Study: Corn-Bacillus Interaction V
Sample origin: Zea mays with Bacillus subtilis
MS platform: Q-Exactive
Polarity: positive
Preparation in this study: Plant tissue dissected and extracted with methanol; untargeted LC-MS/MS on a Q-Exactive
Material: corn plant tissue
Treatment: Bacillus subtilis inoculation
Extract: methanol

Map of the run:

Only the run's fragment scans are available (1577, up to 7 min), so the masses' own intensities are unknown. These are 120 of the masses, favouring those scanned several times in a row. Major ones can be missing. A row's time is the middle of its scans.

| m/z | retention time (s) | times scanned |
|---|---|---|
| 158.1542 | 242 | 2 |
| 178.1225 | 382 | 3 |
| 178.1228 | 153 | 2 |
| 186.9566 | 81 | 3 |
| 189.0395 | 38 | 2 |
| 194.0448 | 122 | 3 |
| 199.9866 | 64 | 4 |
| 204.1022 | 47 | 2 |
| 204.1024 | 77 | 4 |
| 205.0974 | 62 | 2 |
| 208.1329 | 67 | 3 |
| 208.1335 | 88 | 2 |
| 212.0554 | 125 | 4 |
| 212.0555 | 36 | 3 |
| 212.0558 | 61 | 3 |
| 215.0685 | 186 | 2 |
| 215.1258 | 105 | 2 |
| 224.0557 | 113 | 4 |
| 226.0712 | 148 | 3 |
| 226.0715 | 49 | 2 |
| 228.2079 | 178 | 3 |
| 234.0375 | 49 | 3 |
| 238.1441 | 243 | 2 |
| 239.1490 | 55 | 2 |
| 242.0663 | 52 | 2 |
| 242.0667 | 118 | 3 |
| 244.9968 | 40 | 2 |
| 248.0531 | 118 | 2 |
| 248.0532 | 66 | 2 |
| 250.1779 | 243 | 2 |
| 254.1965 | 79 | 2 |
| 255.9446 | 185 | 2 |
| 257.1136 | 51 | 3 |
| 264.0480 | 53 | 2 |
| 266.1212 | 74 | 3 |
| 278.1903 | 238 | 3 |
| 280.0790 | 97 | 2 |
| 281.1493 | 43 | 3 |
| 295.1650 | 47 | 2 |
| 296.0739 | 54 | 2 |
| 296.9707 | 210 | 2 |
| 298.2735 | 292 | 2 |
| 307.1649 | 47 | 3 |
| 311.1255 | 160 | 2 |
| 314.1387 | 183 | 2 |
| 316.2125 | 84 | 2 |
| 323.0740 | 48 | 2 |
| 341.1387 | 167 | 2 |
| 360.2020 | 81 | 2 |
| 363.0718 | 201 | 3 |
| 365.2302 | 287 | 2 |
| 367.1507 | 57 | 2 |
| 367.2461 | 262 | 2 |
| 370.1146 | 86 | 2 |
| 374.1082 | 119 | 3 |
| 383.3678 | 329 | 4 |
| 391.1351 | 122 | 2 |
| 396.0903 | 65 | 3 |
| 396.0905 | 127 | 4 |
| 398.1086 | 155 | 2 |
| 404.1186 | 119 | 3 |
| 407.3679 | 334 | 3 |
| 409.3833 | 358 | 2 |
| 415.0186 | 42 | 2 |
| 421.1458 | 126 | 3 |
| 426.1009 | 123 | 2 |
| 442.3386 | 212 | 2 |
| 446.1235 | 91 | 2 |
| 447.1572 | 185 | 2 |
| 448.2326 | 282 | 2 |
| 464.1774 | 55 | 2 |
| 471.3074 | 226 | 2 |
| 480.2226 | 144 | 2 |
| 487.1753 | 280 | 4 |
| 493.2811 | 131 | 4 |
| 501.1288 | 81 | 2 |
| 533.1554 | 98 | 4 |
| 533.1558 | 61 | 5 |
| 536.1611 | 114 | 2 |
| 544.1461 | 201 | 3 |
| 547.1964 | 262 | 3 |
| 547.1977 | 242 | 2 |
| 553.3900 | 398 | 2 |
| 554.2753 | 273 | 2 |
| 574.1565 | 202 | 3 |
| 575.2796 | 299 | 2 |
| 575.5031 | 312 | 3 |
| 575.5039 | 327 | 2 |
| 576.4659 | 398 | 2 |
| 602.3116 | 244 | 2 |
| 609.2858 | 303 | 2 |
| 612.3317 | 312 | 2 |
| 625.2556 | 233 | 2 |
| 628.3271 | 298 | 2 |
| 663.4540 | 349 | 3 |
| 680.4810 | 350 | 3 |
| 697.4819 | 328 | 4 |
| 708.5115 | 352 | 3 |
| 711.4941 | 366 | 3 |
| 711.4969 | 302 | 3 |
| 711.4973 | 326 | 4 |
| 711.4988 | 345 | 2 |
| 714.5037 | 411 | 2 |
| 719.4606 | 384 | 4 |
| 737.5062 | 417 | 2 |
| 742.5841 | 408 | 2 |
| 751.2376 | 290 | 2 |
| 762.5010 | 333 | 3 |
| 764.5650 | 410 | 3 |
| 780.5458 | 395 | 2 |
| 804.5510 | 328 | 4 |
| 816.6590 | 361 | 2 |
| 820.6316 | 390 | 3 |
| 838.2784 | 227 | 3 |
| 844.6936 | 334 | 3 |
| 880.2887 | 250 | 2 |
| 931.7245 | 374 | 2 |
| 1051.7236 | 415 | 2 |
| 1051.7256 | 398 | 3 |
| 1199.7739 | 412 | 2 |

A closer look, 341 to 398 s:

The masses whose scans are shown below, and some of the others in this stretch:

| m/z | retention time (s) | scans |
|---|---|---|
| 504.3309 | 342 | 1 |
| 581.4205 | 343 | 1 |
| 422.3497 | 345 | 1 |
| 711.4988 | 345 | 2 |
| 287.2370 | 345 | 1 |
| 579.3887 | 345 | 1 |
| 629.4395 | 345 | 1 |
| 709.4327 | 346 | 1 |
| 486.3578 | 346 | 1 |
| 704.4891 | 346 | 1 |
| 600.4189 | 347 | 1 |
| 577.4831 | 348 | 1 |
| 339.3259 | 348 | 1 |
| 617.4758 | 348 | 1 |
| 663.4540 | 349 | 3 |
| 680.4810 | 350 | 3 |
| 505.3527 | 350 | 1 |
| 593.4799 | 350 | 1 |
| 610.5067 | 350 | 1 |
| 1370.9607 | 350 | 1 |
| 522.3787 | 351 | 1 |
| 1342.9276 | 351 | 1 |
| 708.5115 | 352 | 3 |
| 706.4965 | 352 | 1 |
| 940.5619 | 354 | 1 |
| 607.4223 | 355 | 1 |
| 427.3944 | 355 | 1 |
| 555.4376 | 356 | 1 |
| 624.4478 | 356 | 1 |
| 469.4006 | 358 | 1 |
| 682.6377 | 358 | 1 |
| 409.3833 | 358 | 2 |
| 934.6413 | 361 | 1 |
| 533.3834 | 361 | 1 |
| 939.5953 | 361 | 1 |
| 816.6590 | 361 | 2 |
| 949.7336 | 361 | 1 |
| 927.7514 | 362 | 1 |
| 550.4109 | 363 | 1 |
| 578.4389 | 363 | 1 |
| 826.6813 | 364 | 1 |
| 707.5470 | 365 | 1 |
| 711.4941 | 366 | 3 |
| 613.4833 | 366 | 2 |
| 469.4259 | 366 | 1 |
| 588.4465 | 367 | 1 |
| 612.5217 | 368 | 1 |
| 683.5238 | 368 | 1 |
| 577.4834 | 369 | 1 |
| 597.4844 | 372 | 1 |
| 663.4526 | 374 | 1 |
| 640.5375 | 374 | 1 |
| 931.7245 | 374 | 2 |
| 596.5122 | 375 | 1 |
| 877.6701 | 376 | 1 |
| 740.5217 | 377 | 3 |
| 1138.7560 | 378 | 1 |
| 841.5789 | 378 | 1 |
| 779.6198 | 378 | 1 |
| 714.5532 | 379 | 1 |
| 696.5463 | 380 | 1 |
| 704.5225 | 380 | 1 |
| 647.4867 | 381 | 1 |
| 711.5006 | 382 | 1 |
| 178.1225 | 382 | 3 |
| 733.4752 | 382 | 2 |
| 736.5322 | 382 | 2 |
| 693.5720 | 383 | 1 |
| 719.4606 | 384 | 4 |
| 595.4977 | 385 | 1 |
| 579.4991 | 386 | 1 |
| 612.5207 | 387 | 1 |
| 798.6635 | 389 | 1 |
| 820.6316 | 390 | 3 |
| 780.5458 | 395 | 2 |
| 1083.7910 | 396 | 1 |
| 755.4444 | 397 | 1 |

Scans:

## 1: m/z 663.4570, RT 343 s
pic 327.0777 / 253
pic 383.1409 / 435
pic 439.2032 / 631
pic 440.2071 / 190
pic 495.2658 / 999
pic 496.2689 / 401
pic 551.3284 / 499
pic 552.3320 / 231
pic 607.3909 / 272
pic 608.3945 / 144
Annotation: C42H63O4P, seen as [M+H]+. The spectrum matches Tris(2,4-di-tert-butylphenyl)phosphate, CC(C)(C)c1ccc(OP(=O)(Oc2ccc(C(C)(C)C)cc2C(C)(C)C)Oc2ccc(C(C)(C)C)cc2C(C)(C)C)c(C(C)(C)C)c1 (MSI level 2).
Assigned peaks:
327.0777 = C18H16O4P+
383.1409 = C22H24O4P+
439.2032 = C26H32O4P+
495.2658 = C30H40O4P+
551.3284 = C34H48O4P+
607.3909 = C38H56O4P+

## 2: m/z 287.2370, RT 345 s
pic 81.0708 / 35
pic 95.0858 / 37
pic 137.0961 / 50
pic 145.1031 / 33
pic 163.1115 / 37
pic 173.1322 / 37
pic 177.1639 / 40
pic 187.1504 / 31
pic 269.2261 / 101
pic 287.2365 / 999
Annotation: The ion is C20H31O+. Estimated probability 1.00.
Assigned peaks:
81.0708 = C6H9+
95.0858 = C7H11+
137.0961 = C9H13O+
163.1115 = C11H15O+
173.1322 = C13H17+
177.1639 = C13H21+
269.2261 = C20H29+
287.2365 = precursor

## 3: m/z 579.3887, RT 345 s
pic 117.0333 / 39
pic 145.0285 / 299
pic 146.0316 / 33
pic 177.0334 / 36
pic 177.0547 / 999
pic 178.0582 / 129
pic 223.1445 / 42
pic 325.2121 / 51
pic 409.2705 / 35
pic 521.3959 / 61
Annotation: C33H55O8+; most likely C33H54O8 as [M+H]+. No structure assigned. Estimated probability 0.98.
Possible structures for C33H54O8 [M+H]+ (probability):
COc1cc(C=CC(=O)OCCCCCCCCCCCCCCCCCCCC(=O)OCC(O)CO)ccc1O (in silico) (0.18)
other (0.82)
Assigned peaks:
145.0285 = C9H5O2+
177.0547 = C10H9O3+

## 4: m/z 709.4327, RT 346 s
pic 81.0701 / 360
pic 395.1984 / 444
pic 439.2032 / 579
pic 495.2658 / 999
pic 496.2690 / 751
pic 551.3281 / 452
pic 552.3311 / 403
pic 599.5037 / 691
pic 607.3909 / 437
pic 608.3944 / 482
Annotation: Small ions: 81.0701 C6H9+.

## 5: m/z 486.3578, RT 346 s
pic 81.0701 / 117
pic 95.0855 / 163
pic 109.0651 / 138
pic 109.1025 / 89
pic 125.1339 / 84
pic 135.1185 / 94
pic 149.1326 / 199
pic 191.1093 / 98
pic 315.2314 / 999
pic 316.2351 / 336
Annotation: Small ions: 149.1326 C11H17+, 109.0651 C7H9O+, 95.0855 C7H11+, 81.0701 C6H9+.

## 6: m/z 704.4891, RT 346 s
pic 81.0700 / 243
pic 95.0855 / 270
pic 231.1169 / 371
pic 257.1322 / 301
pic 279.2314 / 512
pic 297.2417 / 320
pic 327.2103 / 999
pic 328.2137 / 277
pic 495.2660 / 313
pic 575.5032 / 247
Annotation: Small ions: 95.0855 C7H11+, 81.0700 C6H9+.

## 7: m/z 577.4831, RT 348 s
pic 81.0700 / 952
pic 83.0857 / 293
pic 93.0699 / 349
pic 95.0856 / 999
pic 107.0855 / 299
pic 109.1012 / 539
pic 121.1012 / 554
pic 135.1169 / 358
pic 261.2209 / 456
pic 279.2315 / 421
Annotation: Tentative composition C36H65O5+. Estimated probability 0.90.
Assigned peaks:
81.0700 = C6H9+
83.0857 = C6H11+
93.0699 = C7H9+
95.0856 = C7H11+
107.0855 = C8H11+
109.1012 = C8H13+
121.1012 = C9H13+
135.1169 = C10H15+
261.2209 = C18H29O+
279.2315 = C18H31O2+

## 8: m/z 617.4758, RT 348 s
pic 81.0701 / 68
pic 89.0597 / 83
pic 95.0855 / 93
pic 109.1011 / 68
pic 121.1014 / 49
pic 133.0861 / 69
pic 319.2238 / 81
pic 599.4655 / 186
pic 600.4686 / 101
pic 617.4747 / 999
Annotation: Mass differences fit H2O to 599.4655. Small ions: 133.0861 C6H13O3+, 121.1014 C9H13+, 109.1011 C8H13+, 95.0855 C7H11+, 89.0597 C4H9O2+, 81.0701 C6H9+.

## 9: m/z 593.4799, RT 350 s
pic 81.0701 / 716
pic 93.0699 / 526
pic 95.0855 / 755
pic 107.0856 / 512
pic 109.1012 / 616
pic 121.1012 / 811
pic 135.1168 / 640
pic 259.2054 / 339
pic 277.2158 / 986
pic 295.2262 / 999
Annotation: Tentative composition C36H65O6+. This ion alone may not settle the call. Estimated probability 0.76.
Assigned peaks:
81.0701 = C6H9+
93.0699 = C7H9+
95.0855 = C7H11+
107.0856 = C8H11+
109.1012 = C8H13+
121.1012 = C9H13+
135.1168 = C10H15+
259.2054 = C18H27O+
277.2158 = C18H29O2+
295.2262 = C18H31O3+

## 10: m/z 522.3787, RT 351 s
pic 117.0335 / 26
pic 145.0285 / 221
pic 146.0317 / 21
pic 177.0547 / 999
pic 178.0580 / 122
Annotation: Tentative composition C30H52NO6+. Estimated probability 0.88. Class: Cinnamic acids and derivatives.
Assigned peaks:
145.0285 = C9H5O2+
177.0547 = C10H9O3+

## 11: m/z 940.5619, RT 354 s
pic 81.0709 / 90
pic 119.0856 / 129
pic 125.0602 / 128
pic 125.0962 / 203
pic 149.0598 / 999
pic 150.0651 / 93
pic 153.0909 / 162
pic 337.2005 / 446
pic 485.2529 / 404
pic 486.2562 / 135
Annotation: Tentative composition C49H82NO16+. Estimated probability 0.60.
Assigned peaks:
119.0856 = C9H11+
125.0602 = C7H9O2+
125.0962 = C8H13O+
149.0598 = C9H9O2+
153.0909 = C9H13O2+
337.2005 = C19H29O5+
485.2529 = C28H37O7+

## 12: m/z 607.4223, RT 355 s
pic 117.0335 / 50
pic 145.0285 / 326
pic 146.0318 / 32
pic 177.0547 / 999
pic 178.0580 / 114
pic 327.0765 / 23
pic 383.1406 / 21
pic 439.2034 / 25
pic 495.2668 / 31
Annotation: C35H59O8+; most likely C35H58O8 as [M+H]+. No structure assigned. Estimated probability 0.97.
Possible structures for C35H58O8 [M+H]+ (probability):
COc1cc(C=CC(=O)OCCCCCCCCCCCCCCCCCCCCCC(=O)OCC(O)CO)ccc1O (in silico) (0.19)
other (0.81)
Assigned peaks:
117.0335 = C8H5O+
145.0285 = C9H5O2+
177.0547 = C10H9O3+

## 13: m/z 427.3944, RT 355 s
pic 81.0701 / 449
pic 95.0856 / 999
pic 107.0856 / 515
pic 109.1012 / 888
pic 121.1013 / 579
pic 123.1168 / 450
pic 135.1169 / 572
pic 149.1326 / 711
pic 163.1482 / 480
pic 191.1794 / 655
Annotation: C30H51O+; most likely C30H50O as [M+H]+. No structure assigned. Estimated probability 0.93.
Possible structures for C30H50O [M+H]+ (probability):
Friedelin, CC1C(=O)CCC2C1(C)CCC1C2(C)CCC2(C)C3CC(C)(C)CCC3(C)CCC12C (0.48)
Germanicol, CC1(C)C=C2C3CCC4C5(C)CCC(O)C(C)(C)C5CCC4(C)C3(C)CCC2(C)CC1 (0.08)
CC1C(=O)CCC2C1(C)CCC1(C)C3(C)CCC4(C)CCC(C)(C)CC4C3CCC21C (0.05)
CC1CC(C)(C)CC2C1CCC1(C)C3CCC4(C)C(C)C(=O)CCC4C3(C)CCC21C (0.03)
other (0.36)
Assigned peaks:
81.0701 = C6H9+
95.0856 = C7H11+
107.0856 = C8H11+
109.1012 = C8H13+
121.1013 = C9H13+
123.1168 = C9H15+
135.1169 = C10H15+
149.1326 = C11H17+
163.1482 = C12H19+
191.1794 = C14H23+

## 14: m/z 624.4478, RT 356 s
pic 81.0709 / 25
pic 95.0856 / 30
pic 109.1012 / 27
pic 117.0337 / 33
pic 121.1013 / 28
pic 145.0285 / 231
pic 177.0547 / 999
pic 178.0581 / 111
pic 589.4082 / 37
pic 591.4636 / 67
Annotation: Elutes with scan 12, and together they fit one molecule, C35H58O8, as [M+H]+ there and [M+NH4]+ here. The ion is then C35H62NO8+.
Possible structures for C35H58O8 [M+NH4]+ (probability):
COc1cc(C=CC(=O)OCC(O)COC(=O)CCCCCCCCCCCCCCCCCCCCCO)ccc1O (in silico) (0.11)
COc1cc(C=CC(=O)OCCCCCCCCCCCCCCCCCCCCCC(=O)OCC(O)CO)ccc1O (in silico) (0.05)
other (0.84)
Assigned peaks:
145.0285 = C9H5O2+
177.0547 = C10H9O3+

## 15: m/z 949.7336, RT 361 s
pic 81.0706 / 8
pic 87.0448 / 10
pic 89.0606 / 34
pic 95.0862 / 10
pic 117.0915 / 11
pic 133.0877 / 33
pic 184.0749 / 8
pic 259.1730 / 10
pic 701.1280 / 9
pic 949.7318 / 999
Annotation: Small ions: 117.0915 C6H13O2+, 95.0862 C7H11+, 87.0448 C4H7O2+, 81.0706 C6H9+.

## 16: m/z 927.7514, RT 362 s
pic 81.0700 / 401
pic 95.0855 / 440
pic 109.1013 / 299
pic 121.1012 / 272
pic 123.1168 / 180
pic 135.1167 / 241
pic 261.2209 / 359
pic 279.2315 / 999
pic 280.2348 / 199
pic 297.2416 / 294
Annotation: Tentative composition C57H100NO8+.

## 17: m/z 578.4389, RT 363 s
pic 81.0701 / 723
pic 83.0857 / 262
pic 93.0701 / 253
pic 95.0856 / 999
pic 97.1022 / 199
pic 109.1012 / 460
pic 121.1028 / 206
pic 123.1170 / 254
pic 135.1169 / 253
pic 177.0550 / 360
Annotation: Small ions: 135.1169 C10H15+, 123.1170 C9H15+, 109.1012 C8H13+, 95.0856 C7H11+, 93.0701 C7H9+, 83.0857 C6H11+, 81.0701 C6H9+.

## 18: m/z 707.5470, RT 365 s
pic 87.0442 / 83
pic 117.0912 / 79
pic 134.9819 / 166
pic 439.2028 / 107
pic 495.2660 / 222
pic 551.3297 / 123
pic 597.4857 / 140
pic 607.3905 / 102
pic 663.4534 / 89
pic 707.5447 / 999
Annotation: Small ions: 117.0912 C6H13O2+, 87.0442 C4H7O2+.

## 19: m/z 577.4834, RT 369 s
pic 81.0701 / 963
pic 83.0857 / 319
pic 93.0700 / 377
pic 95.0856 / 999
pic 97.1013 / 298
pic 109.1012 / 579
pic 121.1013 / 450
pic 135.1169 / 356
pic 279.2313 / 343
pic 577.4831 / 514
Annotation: Tentative composition C36H65O5+. Estimated probability 0.90.
Assigned peaks:
81.0701 = C6H9+
83.0857 = C6H11+
93.0700 = C7H9+
95.0856 = C7H11+
97.1013 = C7H13+
109.1012 = C8H13+
121.1013 = C9H13+
135.1169 = C10H15+
279.2313 = C18H31O2+
577.4831 = precursor

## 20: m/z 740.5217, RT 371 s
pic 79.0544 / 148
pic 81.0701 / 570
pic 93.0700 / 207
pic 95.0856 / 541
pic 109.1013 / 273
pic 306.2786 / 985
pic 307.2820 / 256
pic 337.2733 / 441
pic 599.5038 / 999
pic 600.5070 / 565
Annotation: Lipid: PE 36:4 (C41H74NO8P, [M+H]+).
Assigned peaks:
79.0544 = C6H7+
81.0701 = C6H9+
93.0700 = C7H9+
95.0856 = C7H11+
109.1013 = C8H13+
306.2786 = C20H36NO+
337.2733 = C21H37O3+
599.5038 = C39H67O4+

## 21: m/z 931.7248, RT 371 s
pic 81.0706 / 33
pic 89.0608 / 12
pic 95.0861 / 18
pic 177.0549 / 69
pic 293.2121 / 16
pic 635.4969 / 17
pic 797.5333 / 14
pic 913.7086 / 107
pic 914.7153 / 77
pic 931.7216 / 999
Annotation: Small ions: 95.0861 C7H11+, 81.0706 C6H9+.

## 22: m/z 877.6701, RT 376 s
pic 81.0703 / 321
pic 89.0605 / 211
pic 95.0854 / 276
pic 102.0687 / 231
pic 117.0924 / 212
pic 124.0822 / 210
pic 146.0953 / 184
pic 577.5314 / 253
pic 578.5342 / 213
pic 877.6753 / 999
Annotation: Small ions: 95.0854 C7H11+, 81.0703 C6H9+.

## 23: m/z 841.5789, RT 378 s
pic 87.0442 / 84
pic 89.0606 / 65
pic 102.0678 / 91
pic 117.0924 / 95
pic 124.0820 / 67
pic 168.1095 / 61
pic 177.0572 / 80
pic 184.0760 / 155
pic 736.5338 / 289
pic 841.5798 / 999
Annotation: Small ions: 87.0442 C4H7O2+.

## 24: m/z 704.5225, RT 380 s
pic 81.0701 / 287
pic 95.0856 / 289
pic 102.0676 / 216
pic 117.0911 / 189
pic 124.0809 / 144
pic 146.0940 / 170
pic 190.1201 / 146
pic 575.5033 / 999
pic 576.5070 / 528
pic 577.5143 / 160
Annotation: Tentative composition C38H75NO8P+. Estimated probability 0.83.
Assigned peaks:
81.0701 = C6H9+
95.0856 = C7H11+
117.0911 = C6H13O2+
575.5033 = C37H67O4+

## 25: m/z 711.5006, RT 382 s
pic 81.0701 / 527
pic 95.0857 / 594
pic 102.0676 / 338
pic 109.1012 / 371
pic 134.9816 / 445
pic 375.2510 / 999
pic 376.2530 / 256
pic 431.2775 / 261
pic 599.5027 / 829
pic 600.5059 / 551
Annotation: Tentative composition C40H72O8P+. Estimated probability 0.76.
Assigned peaks:
81.0701 = C6H9+
95.0857 = C7H11+
109.1012 = C8H13+
599.5027 = C39H67O4+

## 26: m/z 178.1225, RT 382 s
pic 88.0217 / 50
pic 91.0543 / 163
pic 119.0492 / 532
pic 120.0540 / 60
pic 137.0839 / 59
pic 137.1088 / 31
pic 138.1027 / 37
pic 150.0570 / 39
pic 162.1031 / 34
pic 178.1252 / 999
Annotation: Mass differences fit C3H9N to 119.0492. Tentative formulas, best first: C11H16NO+, score 0.63. Top candidate: [M+H]+ of C11H15NO. Under C11H16NO+: fragments: 119.0492 C8H7O+, 91.0543 C7H7+.

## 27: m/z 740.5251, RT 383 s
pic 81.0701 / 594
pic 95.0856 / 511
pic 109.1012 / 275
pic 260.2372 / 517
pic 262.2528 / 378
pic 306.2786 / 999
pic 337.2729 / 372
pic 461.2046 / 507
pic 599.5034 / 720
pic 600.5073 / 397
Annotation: [M+H]+ of PE 36:4, C41H74NO8P (rule-based lipid annotation).
Assigned peaks:
81.0701 = C6H9+
95.0856 = C7H11+
109.1012 = C8H13+
260.2372 = C18H30N+
262.2528 = C18H32N+
306.2786 = C20H36NO+
337.2729 = C21H37O3+
599.5034 = C39H67O4+

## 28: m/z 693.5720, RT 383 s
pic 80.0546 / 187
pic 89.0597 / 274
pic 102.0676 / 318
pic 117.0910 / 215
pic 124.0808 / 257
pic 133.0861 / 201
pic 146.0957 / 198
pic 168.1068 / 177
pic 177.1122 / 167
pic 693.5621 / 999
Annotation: Small ions: 146.0957 C10H12N+, 133.0861 C6H13O3+, 117.0910 C6H13O2+, 89.0597 C4H9O2+.

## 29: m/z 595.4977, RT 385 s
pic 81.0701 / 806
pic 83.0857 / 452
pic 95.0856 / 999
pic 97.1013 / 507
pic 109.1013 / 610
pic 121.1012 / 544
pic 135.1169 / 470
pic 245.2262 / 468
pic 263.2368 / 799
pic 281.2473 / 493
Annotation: Probably FA 36:3;O4, C36H66O6, as [M+H]+. Estimated probability 0.74.
Assigned peaks:
81.0701 = C6H9+
83.0857 = C6H11+
95.0856 = C7H11+
97.1013 = C7H13+
109.1013 = C8H13+
121.1012 = C9H13+
135.1169 = C10H15+
245.2262 = C18H29+
263.2368 = C18H31O+
281.2473 = C18H33O2+

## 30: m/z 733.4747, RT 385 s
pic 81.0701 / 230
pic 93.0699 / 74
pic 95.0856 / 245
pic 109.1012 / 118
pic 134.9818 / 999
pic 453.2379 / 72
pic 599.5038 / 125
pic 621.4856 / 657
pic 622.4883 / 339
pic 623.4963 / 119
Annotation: Tentative composition C40H71NaO8P+. This scan alone may not settle the call. Estimated probability 0.63.
Assigned peaks:
81.0701 = C6H9+
93.0699 = C7H9+
95.0856 = C7H11+
109.1012 = C8H13+
134.9818 = CH5NaO4P+

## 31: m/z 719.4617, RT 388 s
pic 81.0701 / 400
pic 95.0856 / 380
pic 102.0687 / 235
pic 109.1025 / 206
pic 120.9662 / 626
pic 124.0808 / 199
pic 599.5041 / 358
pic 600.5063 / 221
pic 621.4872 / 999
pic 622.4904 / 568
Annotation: Tentatively the lipid PA 36:4 (C39H69O8P, [M+Na]+). This ion alone may not settle the call. Estimated probability 0.65.
Assigned peaks:
81.0701 = C6H9+
95.0856 = C7H11+
621.4872 = C39H66NaO4+
622.4904 = C39H67NaO4+•

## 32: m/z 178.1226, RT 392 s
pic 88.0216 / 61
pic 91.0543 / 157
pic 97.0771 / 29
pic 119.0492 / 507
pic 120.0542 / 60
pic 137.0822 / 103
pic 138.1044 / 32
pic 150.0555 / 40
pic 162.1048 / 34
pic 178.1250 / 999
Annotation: Mass differences fit C3H9N to 119.0492. Small ions: 137.0822 C6H9N4+, 91.0543 C7H7+. Tentative formulas, best first: C11H16NO+, score 0.39.

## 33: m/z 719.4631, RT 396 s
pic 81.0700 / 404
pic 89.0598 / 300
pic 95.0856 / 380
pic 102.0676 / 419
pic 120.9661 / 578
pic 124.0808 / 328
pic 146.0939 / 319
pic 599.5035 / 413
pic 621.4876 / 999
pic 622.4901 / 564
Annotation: Tentatively the lipid PA 36:4 (C39H69O8P, [M+Na]+). This ion alone may not settle the call. Estimated probability 0.63.
Assigned peaks:
81.0700 = C6H9+
95.0856 = C7H11+
599.5035 = C37H68NaO4+
621.4876 = C39H66NaO4+
622.4901 = C39H67NaO4+•

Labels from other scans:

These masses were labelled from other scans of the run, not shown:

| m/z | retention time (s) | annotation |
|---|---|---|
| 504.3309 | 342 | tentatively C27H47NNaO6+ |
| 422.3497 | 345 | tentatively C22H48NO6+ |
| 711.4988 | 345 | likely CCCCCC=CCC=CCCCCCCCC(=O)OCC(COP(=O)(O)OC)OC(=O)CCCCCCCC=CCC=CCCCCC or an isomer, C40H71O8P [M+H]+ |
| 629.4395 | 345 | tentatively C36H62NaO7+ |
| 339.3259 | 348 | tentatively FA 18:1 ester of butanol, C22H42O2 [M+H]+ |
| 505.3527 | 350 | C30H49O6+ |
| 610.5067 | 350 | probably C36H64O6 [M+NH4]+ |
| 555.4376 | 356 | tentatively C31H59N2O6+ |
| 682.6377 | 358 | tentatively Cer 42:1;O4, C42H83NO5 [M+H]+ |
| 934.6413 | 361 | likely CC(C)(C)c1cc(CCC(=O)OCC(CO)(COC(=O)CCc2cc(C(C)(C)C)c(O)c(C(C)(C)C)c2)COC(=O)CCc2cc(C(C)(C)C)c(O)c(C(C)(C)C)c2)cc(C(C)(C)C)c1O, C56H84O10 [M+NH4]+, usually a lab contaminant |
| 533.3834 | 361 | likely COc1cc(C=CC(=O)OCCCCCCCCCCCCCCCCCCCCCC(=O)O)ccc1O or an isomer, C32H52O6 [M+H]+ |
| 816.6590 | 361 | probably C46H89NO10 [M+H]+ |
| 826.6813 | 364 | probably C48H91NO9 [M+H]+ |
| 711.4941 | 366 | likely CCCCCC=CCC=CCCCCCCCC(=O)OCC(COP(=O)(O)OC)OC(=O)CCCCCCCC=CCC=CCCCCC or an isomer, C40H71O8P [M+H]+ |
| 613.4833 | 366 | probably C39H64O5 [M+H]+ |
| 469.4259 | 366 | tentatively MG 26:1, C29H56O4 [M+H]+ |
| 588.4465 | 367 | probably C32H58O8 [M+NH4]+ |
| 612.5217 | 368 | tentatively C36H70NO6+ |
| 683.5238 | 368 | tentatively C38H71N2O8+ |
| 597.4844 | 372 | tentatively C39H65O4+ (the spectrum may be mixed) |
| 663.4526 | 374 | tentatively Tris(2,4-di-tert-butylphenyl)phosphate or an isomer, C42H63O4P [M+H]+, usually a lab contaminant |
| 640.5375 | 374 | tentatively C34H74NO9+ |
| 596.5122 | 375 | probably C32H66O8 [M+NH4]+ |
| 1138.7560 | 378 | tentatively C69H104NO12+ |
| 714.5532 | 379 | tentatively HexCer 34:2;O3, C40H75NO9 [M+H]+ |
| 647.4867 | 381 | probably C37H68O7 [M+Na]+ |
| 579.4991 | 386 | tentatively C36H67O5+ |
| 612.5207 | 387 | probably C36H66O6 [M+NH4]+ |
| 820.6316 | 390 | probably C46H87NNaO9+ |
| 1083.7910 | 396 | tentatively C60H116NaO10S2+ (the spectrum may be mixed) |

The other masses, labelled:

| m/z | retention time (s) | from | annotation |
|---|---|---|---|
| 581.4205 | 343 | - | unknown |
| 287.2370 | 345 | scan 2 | C20H31O+ |
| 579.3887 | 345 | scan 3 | probably C33H54O8 [M+H]+ |
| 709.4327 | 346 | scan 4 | unknown |
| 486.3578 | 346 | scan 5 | unknown |
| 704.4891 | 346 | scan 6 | unknown |
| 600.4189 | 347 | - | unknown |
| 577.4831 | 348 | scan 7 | tentatively C36H65O5+ |
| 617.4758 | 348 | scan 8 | unknown |
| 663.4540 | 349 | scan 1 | putatively Tris(2,4-di-tert-butylphenyl)phosphate, C42H63O4P [M+H]+, usually a lab contaminant |
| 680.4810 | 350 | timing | probably [M+NH4]+ of the molecule that gives 663.4540 (putatively Tris(2,4-di-tert-butylphenyl)phosphate), usually a lab contaminant |
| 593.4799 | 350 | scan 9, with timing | probably [M+H]+ of the molecule that gives 610.5067 (C36H64O6) |
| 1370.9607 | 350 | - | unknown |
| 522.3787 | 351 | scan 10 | tentatively C30H52NO6+ |
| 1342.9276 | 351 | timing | probably [2M+NH4]+ of the molecule that gives 663.4540 (putatively Tris(2,4-di-tert-butylphenyl)phosphate), usually a lab contaminant |
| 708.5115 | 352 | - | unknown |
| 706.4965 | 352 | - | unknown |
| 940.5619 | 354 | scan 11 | tentatively C49H82NO16+ |
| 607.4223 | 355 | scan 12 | probably C35H58O8 [M+H]+ |
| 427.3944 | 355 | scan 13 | probably C30H50O [M+H]+ |
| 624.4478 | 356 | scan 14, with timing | probably [M+NH4]+ of the molecule that gives 607.4223 (C35H58O8) |
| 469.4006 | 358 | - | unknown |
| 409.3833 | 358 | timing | probably [M+H-H2O]+ of the molecule that gives 427.3944 (C30H50O) |
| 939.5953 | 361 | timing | probably [M+Na]+ of the molecule that gives 934.6413 (C56H84O10), usually a lab contaminant |
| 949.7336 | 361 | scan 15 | unknown |
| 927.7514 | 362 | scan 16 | perhaps an isotope peak of C57H100NO8+ |
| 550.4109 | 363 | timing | probably [M+NH4]+ of the molecule that gives 533.3834 (C32H52O6) |
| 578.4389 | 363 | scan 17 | unknown |
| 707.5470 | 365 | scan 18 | unknown |
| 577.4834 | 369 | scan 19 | tentatively C36H65O5+ |
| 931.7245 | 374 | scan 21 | unknown |
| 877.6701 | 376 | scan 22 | unknown |
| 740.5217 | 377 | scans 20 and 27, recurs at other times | PE 36:4, C41H74NO8P [M+H]+ (perhaps background, or a peak's tail) |
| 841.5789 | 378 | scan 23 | unknown |
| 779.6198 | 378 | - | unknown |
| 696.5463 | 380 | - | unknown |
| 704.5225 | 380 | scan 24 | tentatively C38H75NO8P+ |
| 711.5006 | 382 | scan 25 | tentatively C40H72O8P+ |
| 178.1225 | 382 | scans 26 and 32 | unknown |
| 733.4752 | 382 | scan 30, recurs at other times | tentatively C40H71NaO8P+ (perhaps background, or a peak's tail) |
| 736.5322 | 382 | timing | probably [M+Na]+ of the molecule that gives 714.5532 (tentatively HexCer 34:2;O3) |
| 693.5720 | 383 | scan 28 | unknown |
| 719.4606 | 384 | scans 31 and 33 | tentatively PA 36:4, C39H69O8P [M+Na]+ |
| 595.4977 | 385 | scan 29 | likely FA 36:3;O4, C36H66O6 [M+H]+ |
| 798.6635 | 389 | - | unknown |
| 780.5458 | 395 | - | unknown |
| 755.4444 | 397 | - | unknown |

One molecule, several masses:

- At 349 s, 3 masses probably come from one molecule, putatively Tris(2,4-di-tert-butylphenyl)phosphate (C42H63O4P), usually a lab contaminant: 663.4540 [M+H]+, 680.4810 [M+NH4]+ and 1342.9276 [2M+NH4]+.
- At 350 s, 2 masses probably come from one molecule, C36H64O6: 610.5067 [M+NH4]+ and 593.4799 [M+H]+.
- At 355 s, 2 masses probably come from one molecule, C35H58O8: 607.4223 [M+H]+ and 624.4478 [M+NH4]+.
- At 355 s, 2 masses probably come from one molecule, C30H50O: 427.3944 [M+H]+ and 409.3833 [M+H-H2O]+.
- At 361 s, 2 masses probably come from one molecule, likely CC(C)(C)c1cc(CCC(=O)OCC(CO)(COC(=O)CCc2cc(C(C)(C)C)c(O)c(C(C)(C)C)c2)COC(=O)CCc2cc(C(C)(C)C)c(O)c(C(C)(C)C)c2)cc(C(C)(C)C)c1O (C56H84O10), usually a lab contaminant: 934.6413 [M+NH4]+ and 939.5953 [M+Na]+.
- At 361 s, 2 masses probably come from one molecule, likely COc1cc(C=CC(=O)OCCCCCCCCCCCCCCCCCCCCCC(=O)O)ccc1O or an isomer (C32H52O6): 533.3834 [M+H]+ and 550.4109 [M+NH4]+.
- At 379 s, 2 masses probably come from one molecule, tentatively HexCer 34:2;O3 (C40H75NO9): 714.5532 [M+H]+ and 736.5322 [M+Na]+.